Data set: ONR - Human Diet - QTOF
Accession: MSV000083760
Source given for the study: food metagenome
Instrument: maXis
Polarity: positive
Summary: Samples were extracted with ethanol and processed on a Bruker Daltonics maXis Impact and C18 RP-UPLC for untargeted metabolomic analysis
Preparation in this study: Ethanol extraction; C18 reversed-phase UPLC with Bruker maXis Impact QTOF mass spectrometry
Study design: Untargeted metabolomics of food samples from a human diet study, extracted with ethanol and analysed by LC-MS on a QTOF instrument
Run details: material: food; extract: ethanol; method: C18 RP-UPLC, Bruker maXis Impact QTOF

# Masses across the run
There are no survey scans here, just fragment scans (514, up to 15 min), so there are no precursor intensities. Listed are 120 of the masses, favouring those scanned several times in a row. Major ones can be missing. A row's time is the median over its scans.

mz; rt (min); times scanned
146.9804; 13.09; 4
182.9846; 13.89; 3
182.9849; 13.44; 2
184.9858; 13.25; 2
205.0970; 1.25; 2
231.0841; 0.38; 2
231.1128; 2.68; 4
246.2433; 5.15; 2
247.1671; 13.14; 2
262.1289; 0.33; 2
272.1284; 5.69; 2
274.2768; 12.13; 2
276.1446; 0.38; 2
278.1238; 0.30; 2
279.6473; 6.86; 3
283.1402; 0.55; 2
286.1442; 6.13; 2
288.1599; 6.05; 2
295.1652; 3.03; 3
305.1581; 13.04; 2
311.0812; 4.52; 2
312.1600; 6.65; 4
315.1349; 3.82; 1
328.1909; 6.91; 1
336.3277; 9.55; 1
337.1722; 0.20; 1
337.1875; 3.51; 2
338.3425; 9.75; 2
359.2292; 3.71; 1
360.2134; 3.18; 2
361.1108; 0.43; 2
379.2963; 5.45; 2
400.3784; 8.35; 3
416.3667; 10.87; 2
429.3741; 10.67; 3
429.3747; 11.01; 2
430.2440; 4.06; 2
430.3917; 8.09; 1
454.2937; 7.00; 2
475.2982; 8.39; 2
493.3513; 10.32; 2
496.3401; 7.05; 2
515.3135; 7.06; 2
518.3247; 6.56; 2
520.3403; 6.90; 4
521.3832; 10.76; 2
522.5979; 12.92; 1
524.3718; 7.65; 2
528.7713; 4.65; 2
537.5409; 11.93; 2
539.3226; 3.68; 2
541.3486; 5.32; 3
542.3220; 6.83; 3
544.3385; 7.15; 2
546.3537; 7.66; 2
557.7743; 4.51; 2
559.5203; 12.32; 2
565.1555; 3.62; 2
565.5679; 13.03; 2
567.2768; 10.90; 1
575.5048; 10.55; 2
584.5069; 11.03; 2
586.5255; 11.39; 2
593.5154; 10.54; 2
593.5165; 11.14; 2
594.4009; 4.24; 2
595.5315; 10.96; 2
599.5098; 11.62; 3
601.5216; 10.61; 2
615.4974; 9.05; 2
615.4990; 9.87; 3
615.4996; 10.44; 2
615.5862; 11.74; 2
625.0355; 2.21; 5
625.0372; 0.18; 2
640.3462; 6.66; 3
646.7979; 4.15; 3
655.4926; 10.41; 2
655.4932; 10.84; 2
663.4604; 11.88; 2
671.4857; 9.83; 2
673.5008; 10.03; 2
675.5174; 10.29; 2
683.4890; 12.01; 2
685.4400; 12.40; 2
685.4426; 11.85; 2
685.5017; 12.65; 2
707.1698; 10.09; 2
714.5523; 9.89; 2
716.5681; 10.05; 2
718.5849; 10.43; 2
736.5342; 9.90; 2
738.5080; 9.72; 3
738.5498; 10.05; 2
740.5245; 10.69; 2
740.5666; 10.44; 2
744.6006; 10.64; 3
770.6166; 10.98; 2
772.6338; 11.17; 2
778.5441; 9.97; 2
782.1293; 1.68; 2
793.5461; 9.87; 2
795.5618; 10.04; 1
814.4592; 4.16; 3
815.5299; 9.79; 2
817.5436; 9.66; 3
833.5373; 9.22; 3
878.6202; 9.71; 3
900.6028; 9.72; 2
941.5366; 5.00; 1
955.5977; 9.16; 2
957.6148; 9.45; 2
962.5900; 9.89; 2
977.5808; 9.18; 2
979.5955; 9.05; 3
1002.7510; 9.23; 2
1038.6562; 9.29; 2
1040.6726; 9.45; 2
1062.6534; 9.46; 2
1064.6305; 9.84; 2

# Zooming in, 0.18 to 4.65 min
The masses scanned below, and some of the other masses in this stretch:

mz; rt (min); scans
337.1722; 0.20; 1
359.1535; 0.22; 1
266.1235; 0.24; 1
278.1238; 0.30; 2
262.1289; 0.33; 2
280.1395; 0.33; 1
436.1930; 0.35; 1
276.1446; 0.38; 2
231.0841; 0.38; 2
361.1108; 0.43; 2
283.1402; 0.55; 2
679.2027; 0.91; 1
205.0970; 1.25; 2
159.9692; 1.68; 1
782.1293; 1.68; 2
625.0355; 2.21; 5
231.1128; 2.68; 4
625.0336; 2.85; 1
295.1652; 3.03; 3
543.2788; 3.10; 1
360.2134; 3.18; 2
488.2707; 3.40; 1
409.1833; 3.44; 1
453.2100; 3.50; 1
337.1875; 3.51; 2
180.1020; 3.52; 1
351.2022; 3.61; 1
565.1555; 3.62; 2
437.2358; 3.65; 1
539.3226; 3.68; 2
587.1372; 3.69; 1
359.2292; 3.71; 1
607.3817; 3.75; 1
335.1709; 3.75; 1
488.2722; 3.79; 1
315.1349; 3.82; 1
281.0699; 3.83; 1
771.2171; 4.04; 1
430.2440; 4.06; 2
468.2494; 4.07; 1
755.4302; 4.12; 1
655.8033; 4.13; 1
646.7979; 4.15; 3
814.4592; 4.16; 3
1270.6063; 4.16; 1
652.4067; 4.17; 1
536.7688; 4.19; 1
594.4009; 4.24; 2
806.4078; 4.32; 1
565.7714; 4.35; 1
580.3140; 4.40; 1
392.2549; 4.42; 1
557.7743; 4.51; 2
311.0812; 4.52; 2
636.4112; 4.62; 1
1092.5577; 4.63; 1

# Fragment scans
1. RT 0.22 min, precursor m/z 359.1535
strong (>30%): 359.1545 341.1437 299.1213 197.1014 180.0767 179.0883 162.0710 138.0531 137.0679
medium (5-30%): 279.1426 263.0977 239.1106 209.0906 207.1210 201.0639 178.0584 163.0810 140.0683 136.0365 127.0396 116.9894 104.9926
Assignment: Ion formula C12H24N4NaO7+; adduct and structure open. This ion alone may not settle the call.
Peaks: 359.1545 C12H24N4NaO7+ precursor; 341.1437 C12H22N4NaO6+ (H2O lost); 299.1213 C11H20N2NaO6+ (CH4N2O lost); 279.1426 C11H20N4NaO3+ (CH4O4 lost); 239.1106 C8H16N4NaO3+ (C4H8O4 lost); 209.0906 C8H14N2NaO3+ (C4H10N2O4 lost); 207.1210 C8H16N4NaO+ (C4H8O6 lost); 197.1014 C6H14N4NaO2+ (C6H10O5 lost); 180.0767 C8H10N3O2+; 178.0584 C6H9N3NaO2+ (C6H15NO5 lost); 140.0683 C5H11NNaO2+; 138.0531 C5H9NNaO2+; 136.0365 C5H7NNaO2+; 127.0396 C6H7O3+

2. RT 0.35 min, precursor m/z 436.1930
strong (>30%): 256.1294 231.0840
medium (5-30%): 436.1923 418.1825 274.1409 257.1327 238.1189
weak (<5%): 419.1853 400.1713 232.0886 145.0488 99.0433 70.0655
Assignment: Ion C17H30N3O10+, likely [M+H]+ of C17H29N3O10; structure open.
Peaks: 436.1923 C17H30N3O10+ precursor; 418.1825 C17H28N3O9+ (H2O lost); 400.1713 C17H26N3O8+ (2 H2O lost); 274.1409 C11H20N3O5+ (C6H10O5 lost); 256.1294 C11H18N3O4+ (C6H12O6 lost); 238.1189 C11H16N3O3+ (C6H14O7 lost); 70.0655 C4H8N+

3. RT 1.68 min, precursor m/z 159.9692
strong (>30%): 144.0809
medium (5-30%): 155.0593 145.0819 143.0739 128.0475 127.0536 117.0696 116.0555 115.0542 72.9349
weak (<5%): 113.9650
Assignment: No formula scored well. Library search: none.

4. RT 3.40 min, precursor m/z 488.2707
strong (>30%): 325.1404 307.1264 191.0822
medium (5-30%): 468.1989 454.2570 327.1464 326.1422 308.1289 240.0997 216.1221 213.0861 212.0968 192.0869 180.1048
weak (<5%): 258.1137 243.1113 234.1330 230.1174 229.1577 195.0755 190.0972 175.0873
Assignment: Ion C21H38N5O8+, likely [M+H]+ of C21H37N5O8; structure open. A better scan would help confirm this.
Peaks: 325.1404 C15H21N2O6+ (C6H17N3O2 lost); 258.1137 C15H16NO3+; 234.1330 C10H20NO5+; 230.1174 C14H16NO2+; 191.0822 C10H11N2O2+; 190.0972 C10H12N3O+; 175.0873 C10H11N2O+
Possible structures for C21H37N5O8 [M+H]+ (probability): CC(C)CC(NC(=O)C(NC(=O)C(CCC(=O)O)NC(=O)C(N)CCC(N)=O)C(C)C)C(=O)O (in silico) 6%; CCC(C)C(NC(=O)C(NC(=O)C(CCC(=O)O)NC(=O)C(N)CCC(N)=O)C(C)C)C(=O)O (in silico) 4%; none of these 90%

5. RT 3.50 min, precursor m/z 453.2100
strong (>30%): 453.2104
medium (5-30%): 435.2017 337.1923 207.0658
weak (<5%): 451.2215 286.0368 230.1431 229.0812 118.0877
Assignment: Best ion formula, uncertain: C21H34NaO9+. A better scan would help confirm this.

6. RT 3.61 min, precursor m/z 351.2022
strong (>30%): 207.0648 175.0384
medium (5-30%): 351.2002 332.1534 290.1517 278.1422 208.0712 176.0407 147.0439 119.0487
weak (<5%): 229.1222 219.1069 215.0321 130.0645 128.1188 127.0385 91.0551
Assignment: Ion C17H27N4O4+, likely [M+H]+ of C17H26N4O4; structure open. Likely class: Cinnamic acids and derivatives.
Peaks: 351.2002 C17H27N4O4+ precursor; 208.0712 C9H10N3O3+ (C8H17NO lost); 207.0648 C11H11O4+ (C6H16N4 lost); 175.0384 C10H7O3+ (C7H20N4O lost); 147.0439 C9H7O2+; 130.0645 C9H8N+; 119.0487 C8H7O+; 91.0551 C7H7+
Possible structures for C17H26N4O4 [M+H]+ (probability): CNC(=N)NCCCCNC(=O)C=Cc1cc(OC)c(O)c(OC)c1 (in silico) 11%; none of these 89%

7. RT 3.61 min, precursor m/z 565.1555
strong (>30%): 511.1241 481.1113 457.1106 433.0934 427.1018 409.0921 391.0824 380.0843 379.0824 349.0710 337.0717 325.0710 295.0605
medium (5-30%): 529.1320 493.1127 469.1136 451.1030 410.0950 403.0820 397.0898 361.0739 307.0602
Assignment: Ion formula C26H29O14+; adduct and structure open.
Peaks: 529.1320 C26H25O12+ (2 H2O lost); 511.1241 C26H23O11+ (3 H2O lost); 493.1127 C26H21O10+; 481.1113 C25H21O10+; 469.1136 C24H21O10+; 451.1030 C24H19O9+; 433.0934 C24H17O8+; 427.1018 C22H19O9+ (C4H10O5 lost); 403.0820 C23H15O7+; 337.0717 C19H13O6+; 325.0710 C18H13O6+; 307.0602 C18H11O5+; 295.0605 C17H11O5+

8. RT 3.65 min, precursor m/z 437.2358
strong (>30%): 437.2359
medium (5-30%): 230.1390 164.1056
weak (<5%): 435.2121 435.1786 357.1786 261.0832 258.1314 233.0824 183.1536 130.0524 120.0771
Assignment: Ion formula C18H38NaO10+; adduct and structure open. This ion alone may not settle the call.

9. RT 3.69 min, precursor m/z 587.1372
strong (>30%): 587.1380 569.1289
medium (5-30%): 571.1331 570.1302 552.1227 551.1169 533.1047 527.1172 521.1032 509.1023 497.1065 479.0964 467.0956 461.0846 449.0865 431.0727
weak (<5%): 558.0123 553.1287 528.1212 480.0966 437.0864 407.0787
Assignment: [M+Na]+ of C26H28O14; best candidate, uncertain: Schaftoside, O=c1cc(-c2ccc(O)cc2)oc2c(C3OCC(O)C(O)C3O)c(O)c(C3OC(CO)C(O)C(O)C3O)c(O)c12.
Peaks: 587.1380 C26H28NaO14+ precursor; 569.1289 C26H26NaO13+ (H2O lost); 527.1172 C24H24NaO12+ (C2H4O2 lost)
Possible structures for C26H28O14 [M+Na]+ (probability): Schaftoside, O=c1cc(-c2ccc(O)cc2)oc2c(C3OCC(O)C(O)C3O)c(O)c(C3OC(CO)C(O)C(O)C3O)c(O)c12 60%; Isoschaftoside, O=c1cc(-c2ccc(O)cc2)oc2c(C3OC(CO)C(O)C(O)C3O)c(O)c(C3OCC(O)C(O)C3O)c(O)c12 11%; COc1ccc(-c2cc(=O)c3c(O)c(C4OCC(O)C(O)C4O)c(O)c(C4OCC(O)C(O)C4O)c3o2)cc1O 3%; none of these 26%

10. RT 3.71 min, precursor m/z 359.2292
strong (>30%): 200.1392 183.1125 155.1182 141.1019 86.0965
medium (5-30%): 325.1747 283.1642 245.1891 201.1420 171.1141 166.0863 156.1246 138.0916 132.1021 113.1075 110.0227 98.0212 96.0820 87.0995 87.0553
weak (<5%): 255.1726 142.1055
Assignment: Ion C16H31N4O5+, likely [M+H]+ of C16H30N4O5; structure open. Likely class: Polypeptides.
Peaks: 283.1642 C14H23N2O4+ (C2H8N2O lost); 200.1392 C9H18N3O2+ (C7H13NO3 lost); 183.1125 C9H15N2O2+ (C7H16N2O3 lost); 166.0863 C9H12NO2+ (C7H19N3O3 lost); 155.1182 C8H15N2O+; 141.1019 C7H13N2O+; 138.0916 C8H12NO+; 132.1021 C6H14NO2+; 113.1075 C6H13N2+; 87.0553 C3H7N2O+; 86.0965 C5H12N+

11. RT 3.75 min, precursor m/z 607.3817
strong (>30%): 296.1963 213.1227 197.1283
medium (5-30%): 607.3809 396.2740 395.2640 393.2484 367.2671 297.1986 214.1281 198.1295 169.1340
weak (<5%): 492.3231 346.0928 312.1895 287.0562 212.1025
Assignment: [M+H]+ of C30H50N6O7; a weak lead is CC(C)C(NC(=O)C1CCCN1)C(=O)NC(C(=O)NC(C(=O)N1CCCC1C(=O)N1CCCC1C(=O)O)C(C)C)C(C)C or something close to it. Likely class: Polypeptides.
Peaks: 607.3809 C30H51N6O7+ precursor; 396.2740 C22H38NO5+; 395.2640 C20H35N4O4+; 393.2484 C20H33N4O4+; 367.2671 C14H35N6O5+; 296.1963 C15H26N3O3+; 213.1227 C10H17N2O3+; 212.1025 C9H14N3O3+; 197.1283 C10H17N2O2+; 169.1340 C9H17N2O+

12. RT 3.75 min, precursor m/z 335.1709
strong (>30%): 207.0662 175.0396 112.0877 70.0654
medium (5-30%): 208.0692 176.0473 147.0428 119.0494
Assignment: Ion C16H23N4O4+, likely [M+H]+ of C16H22N4O4; structure open.
Peaks: 207.0662 C11H11O4+ (C5H12N4 lost); 175.0396 C10H7O3+ (C6H16N4O lost); 147.0428 C7H5N3O+•; 119.0494 C8H7O+; 112.0877 C5H10N3+; 70.0654 C4H8N+
Possible structures for C16H22N4O4 [M+H]+ (probability): COc1cc(C=CC(=O)NC2CCCN2C(=N)N)cc(OC)c1O (in silico) 14%; none of these 86%

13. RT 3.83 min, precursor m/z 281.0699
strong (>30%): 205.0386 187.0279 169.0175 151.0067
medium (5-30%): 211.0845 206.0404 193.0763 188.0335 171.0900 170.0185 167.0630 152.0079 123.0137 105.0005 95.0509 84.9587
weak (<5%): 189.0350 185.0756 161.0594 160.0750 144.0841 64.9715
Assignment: Reads as calcium adduct ion (CaC12H17O5+).

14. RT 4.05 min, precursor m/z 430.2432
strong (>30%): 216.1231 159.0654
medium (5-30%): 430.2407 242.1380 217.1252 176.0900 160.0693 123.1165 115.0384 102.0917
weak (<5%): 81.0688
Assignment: [M+H]+ of C21H35NO8, probably COC(=O)CCC(=O)OCCN1C(C)(C)CC(OC(=O)CCC(=O)OC)CC1(C)C. Likely class: Carboxylic acids and derivatives.
Peaks: 430.2407 C21H36NO8+ precursor; 242.1380 C12H20NO4+ (C9H16O4 lost); 216.1231 C10H18NO4+; 159.0654 C7H11O4+ from *CCOC(=O)CCC(=O)OC; 123.1165 C9H15+; 115.0384 C5H7O3+ from *C(=O)CCC(=O)OC; 102.0917 C5H12NO+
Possible structures for C21H35NO8 [M+H]+ (probability): COC(=O)CCC(=O)OCCN1C(C)(C)CC(OC(=O)CCC(=O)OC)CC1(C)C 78%; none of these 22%

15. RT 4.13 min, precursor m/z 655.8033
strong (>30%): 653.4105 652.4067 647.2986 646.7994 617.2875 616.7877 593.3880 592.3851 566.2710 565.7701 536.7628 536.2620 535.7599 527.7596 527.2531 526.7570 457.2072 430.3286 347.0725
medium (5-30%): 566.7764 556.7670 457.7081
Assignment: No formula scored well. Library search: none.

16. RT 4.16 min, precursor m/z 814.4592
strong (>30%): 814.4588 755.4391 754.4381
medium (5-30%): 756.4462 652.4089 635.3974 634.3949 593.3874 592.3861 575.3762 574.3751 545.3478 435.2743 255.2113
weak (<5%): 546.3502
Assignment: Precursor loses C2H4O2 to 754.4381, C6H12O6 to 634.3949. No formula scored well. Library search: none.

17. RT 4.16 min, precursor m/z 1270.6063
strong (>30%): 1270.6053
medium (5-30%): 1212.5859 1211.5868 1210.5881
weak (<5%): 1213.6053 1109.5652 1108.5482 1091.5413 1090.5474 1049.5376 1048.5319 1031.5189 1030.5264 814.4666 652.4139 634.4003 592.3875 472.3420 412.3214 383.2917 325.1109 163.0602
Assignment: Ion C58H96NO29+, likely [M+H]+ of C58H95NO29; structure open. Likely class: Steroids and steroid derivatives.
Peaks: 1270.6053 C58H96NO29+ precursor; 1210.5881 C56H92NO27+ (C2H4O2 lost); 1091.5413 C56H83O21+; 1049.5376 C47H85O25+; 1048.5319 C50H82NO22+; 814.4666 C34H72NO20+; 472.3420 C29H46NO4+; 163.0602 C6H11O5+
Possible structures for C58H95NO29 [M+H]+ (probability): Esculeoside A, CC(=O)OC1CC(COC2OC(CO)C(O)C(O)C2O)CNC12OC1CC3C4CCC5CC(OC6OC(CO)C(OC7OC(CO)C(O)C(OC8OCC(O)C(O)C8O)C7OC7OC(CO)C(O)C(O)C7O)C(O)C6O)CCC5(C)C4CCC3(C)C1C2C 47%; CC(=O)OC1C(OC2OC(CO)C(O)C(O)C2O)C(C)CNC12OC1CC3C4CCC5CC(OC6OC(CO)C(OC7OC(CO)C(O)C(OC8OCC(O)C(O)C8O)C7OC7OC(CO)C(O)C(O)C7O)C(O)C6O)CCC5(C)C4CCC3(C)C1C2C 9%; CC(=O)OC1CC(COC2OC(CO)C(O)C(O)C2O)CNC12OC1CC3C4CCC5CC(OC6OC(CO)C(OC7OC(CO)C(OC8OCC(O)C(O)C8O)C(O)C7OC7OC(CO)C(O)C(O)C7O)C(O)C6O)CCC5(C)C4CCC3(C)C1C2C 9%; CC(=O)OC1CC(COC2OC(CO)C(O)C(O)C2O)CNC12OC1CC3C4CCC5CC(OC6OC(CO)C(OC7OC(CO)C(O)C(O)C7OC7OC(CO)C(O)C(OC8OCC(O)C(O)C8O)C7O)C(O)C6O)CCC5(C)C4CCC3(C)C1C2C 6%; none of these 29%

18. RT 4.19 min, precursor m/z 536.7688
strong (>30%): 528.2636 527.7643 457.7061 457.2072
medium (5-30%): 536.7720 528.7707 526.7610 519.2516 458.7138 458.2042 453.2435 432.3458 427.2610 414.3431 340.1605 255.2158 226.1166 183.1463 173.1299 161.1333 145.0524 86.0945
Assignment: Low-mass fragments fit 161.1333 C12H17+. No formula scored well. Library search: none.

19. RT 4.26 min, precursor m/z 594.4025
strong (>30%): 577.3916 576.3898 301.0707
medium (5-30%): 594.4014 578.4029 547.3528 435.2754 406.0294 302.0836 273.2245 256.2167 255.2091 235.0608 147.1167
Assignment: Ion C33H56NO8+, likely [M+H]+ of C33H55NO8; structure open. Likely class: Steroids and steroid derivatives.
Peaks: 594.4014 C33H56NO8+ precursor; 576.3898 C33H54NO7+ (H2O lost); 435.2754 C25H39O6+ (C8H17NO2 lost); 301.0707 C16H13O6+; 235.0608 C12H11O5+; 147.1167 C11H15+
Possible structures for C33H55NO8 [M+H]+ (probability): CC1CNC2(OC3CC4C5CCC6CC(OC7OC(CO)C(O)C(O)C7O)CCC6(C)C5CCC4(C)C3C2C)C(O)C1 (in silico) 18%; none of these 82%

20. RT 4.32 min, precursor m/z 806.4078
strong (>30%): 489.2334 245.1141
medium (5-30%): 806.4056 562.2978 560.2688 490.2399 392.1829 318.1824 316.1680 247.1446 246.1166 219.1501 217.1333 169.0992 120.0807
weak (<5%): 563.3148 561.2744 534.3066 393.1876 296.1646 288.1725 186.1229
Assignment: [M+H]+ of C41H55N7O10; a weak lead is CC(NC(=O)C(NC(=O)C(N)Cc1ccccc1)C(C)C)C(=O)N1CCCC1C(=O)NC(Cc1ccccc1)C(=O)N1CCCC1C(=O)NC(CCC(=O)O)C(=O)O or something close to it. Likely class: Carboxylic acids and derivatives.
Peaks: 806.4056 C41H56N7O10+ precursor; 560.2688 C22H38N7O10+; 318.1824 C17H24N3O3+; 296.1646 C19H22NO2+; 247.1446 C14H19N2O2+; 219.1501 C13H19N2O+; 217.1333 C13H17N2O+; 120.0807 C8H10N+

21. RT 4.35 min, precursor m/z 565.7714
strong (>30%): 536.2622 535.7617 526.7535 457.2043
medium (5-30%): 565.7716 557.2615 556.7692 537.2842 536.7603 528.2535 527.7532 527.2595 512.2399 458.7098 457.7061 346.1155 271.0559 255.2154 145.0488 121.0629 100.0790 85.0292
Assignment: Precursor loses CH2O to 535.7617. Low-mass fragments fit 85.0292 C4H5O2+. No formula scored well. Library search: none.

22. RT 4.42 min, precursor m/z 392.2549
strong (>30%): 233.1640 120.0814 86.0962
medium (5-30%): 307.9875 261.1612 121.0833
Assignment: [M+H]+ of C21H33N3O4; a weak lead is Phe-Leu-Ile, CCC(C)C(NC(=O)C(CC(C)C)NC(=O)C(N)Cc1ccccc1)C(=O)O or something close to it. Likely class: Polypeptides.
Peaks: 233.1640 C14H21N2O+ (C7H13NO3 lost); 120.0814 C8H10N+; 86.0962 C5H12N+

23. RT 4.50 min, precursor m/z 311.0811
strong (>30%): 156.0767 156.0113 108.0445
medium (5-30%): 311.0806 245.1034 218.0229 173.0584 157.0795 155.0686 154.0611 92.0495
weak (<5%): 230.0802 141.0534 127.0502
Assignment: [M+H]+ of C12H14N4O4S, probably Sulfadimethoxine, COc1cc(NS(=O)(=O)c2ccc(N)cc2)nc(OC)n1. Likely class: Benzene and substituted derivatives.
Peaks: 311.0806 C12H15N4O4S+ precursor; 245.1034 C12H13N4O2+ (H2O2S lost); 218.0229 C6H8N3O4S+ from *S(=O)(=O)Nc1cc(OC)nc(OC)n1; 156.0767 C6H10N3O2+ from *Nc1cc(OC)nc(OC)n1; 156.0113 C6H6NO2S+ from *S(=O)(=O)c1ccc(N)cc1; 154.0611 C6H8N3O2+ from *Nc1cc(OC)nc(OC)n1; 108.0445 C6H6NO+; 92.0495 C6H6N+ from *c1ccc(N)cc1
Possible structures for C12H14N4O4S [M+H]+ (probability): Sulfadimethoxine, COc1cc(NS(=O)(=O)c2ccc(N)cc2)nc(OC)n1 79%; sulphamoprine, COc1cc(OC)nc(NS(=O)(=O)c2ccc(N)cc2)n1 9%; Sulfadoxine, COc1ncnc(NS(=O)(=O)c2ccc(N)cc2)c1OC 5%; none of these 7%

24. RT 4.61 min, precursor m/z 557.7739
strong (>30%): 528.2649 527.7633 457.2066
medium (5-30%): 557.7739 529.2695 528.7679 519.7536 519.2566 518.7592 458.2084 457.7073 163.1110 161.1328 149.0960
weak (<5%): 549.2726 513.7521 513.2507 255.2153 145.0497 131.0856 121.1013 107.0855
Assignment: Precursor loses CH2O to 527.7633. Low-mass fragments fit 161.1328 C12H17+, 149.0960 C10H13O+. No formula scored well. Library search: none.

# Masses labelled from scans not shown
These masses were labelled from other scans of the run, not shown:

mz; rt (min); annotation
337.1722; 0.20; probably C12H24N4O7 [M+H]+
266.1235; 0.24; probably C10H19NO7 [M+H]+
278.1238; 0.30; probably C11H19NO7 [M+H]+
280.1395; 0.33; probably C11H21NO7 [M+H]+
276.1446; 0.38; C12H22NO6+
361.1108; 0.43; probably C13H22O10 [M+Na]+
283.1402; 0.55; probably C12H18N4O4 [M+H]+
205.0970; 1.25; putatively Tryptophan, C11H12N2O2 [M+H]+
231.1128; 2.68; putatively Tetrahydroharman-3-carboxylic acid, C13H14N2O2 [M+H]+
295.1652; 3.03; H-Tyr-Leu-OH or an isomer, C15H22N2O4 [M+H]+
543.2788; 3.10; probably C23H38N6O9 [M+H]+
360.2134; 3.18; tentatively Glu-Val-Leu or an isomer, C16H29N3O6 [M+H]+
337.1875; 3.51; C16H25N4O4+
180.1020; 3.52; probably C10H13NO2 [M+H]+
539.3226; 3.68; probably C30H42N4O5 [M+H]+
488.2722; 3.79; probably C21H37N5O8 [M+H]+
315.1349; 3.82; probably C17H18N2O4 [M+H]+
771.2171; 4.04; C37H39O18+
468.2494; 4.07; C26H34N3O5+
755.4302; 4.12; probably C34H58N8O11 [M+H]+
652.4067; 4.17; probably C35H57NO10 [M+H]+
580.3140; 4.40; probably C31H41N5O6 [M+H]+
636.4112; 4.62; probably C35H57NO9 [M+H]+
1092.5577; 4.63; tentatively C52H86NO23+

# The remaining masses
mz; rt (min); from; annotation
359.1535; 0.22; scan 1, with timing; probably [M+Na]+ of the molecule that gives 337.1722 (C12H24N4O7)
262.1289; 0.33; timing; probably [M+H-H2O]+ of the molecule that gives 280.1395 (C11H21NO7)
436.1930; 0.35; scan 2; probably C17H29N3O10 [M+H]+
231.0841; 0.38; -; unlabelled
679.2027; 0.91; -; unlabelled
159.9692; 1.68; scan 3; unlabelled
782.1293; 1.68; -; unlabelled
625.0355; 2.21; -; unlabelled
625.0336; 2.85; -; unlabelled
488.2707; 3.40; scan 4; probably C21H37N5O8 [M+H]+
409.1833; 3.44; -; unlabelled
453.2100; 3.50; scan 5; tentatively C21H34NaO9+
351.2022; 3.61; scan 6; probably C17H26N4O4 [M+H]+
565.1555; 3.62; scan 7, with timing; probably [M+H]+ of the molecule that gives 587.1372 (tentatively Schaftoside)
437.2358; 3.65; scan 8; probably C18H38NaO10+
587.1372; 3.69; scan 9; tentatively Schaftoside, C26H28O14 [M+Na]+
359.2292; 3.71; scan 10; probably C16H30N4O5 [M+H]+
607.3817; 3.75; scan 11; tentatively CC(C)C(NC(=O)C1CCCN1)C(=O)NC(C(=O)NC(C(=O)N1CCCC1C(=O)N1CCCC1C(=O)O)C(C)C)C(C)C or an isomer, C30H50N6O7 [M+H]+
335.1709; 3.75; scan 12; probably C16H22N4O4 [M+H]+
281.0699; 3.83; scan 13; probably a calcium adduct ion
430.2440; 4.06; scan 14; likely COC(=O)CCC(=O)OCCN1C(C)(C)CC(OC(=O)CCC(=O)OC)CC1(C)C, C21H35NO8 [M+H]+, usually a lab contaminant
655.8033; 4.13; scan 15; unlabelled
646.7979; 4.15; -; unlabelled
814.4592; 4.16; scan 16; unlabelled
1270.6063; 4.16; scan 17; probably C58H95NO29 [M+H]+
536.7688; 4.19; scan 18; unlabelled
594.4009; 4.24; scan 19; probably C33H55NO8 [M+H]+
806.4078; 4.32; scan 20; tentatively CC(NC(=O)C(NC(=O)C(N)Cc1ccccc1)C(C)C)C(=O)N1CCCC1C(=O)NC(Cc1ccccc1)C(=O)N1CCCC1C(=O)NC(CCC(=O)O)C(=O)O or an isomer, C41H55N7O10 [M+H]+
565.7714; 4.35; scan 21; unlabelled
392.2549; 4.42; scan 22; tentatively Phe-Leu-Ile or an isomer, C21H33N3O4 [M+H]+
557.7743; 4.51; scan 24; unlabelled
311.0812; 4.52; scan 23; likely Sulfadimethoxine, C12H14N4O4S [M+H]+, often an added standard

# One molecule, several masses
- At 0.20 min, 2 masses probably come from one molecule, C12H24N4O7: 337.1722 [M+H]+ and 359.1535 [M+Na]+.
- At 0.33 min, 2 masses probably come from one molecule, C11H21NO7: 280.1395 [M+H]+ and 262.1289 [M+H-H2O]+.
- At 3.69 min, 2 masses probably come from one molecule, tentatively Schaftoside (C26H28O14): 587.1372 [M+Na]+ and 565.1555 [M+H]+.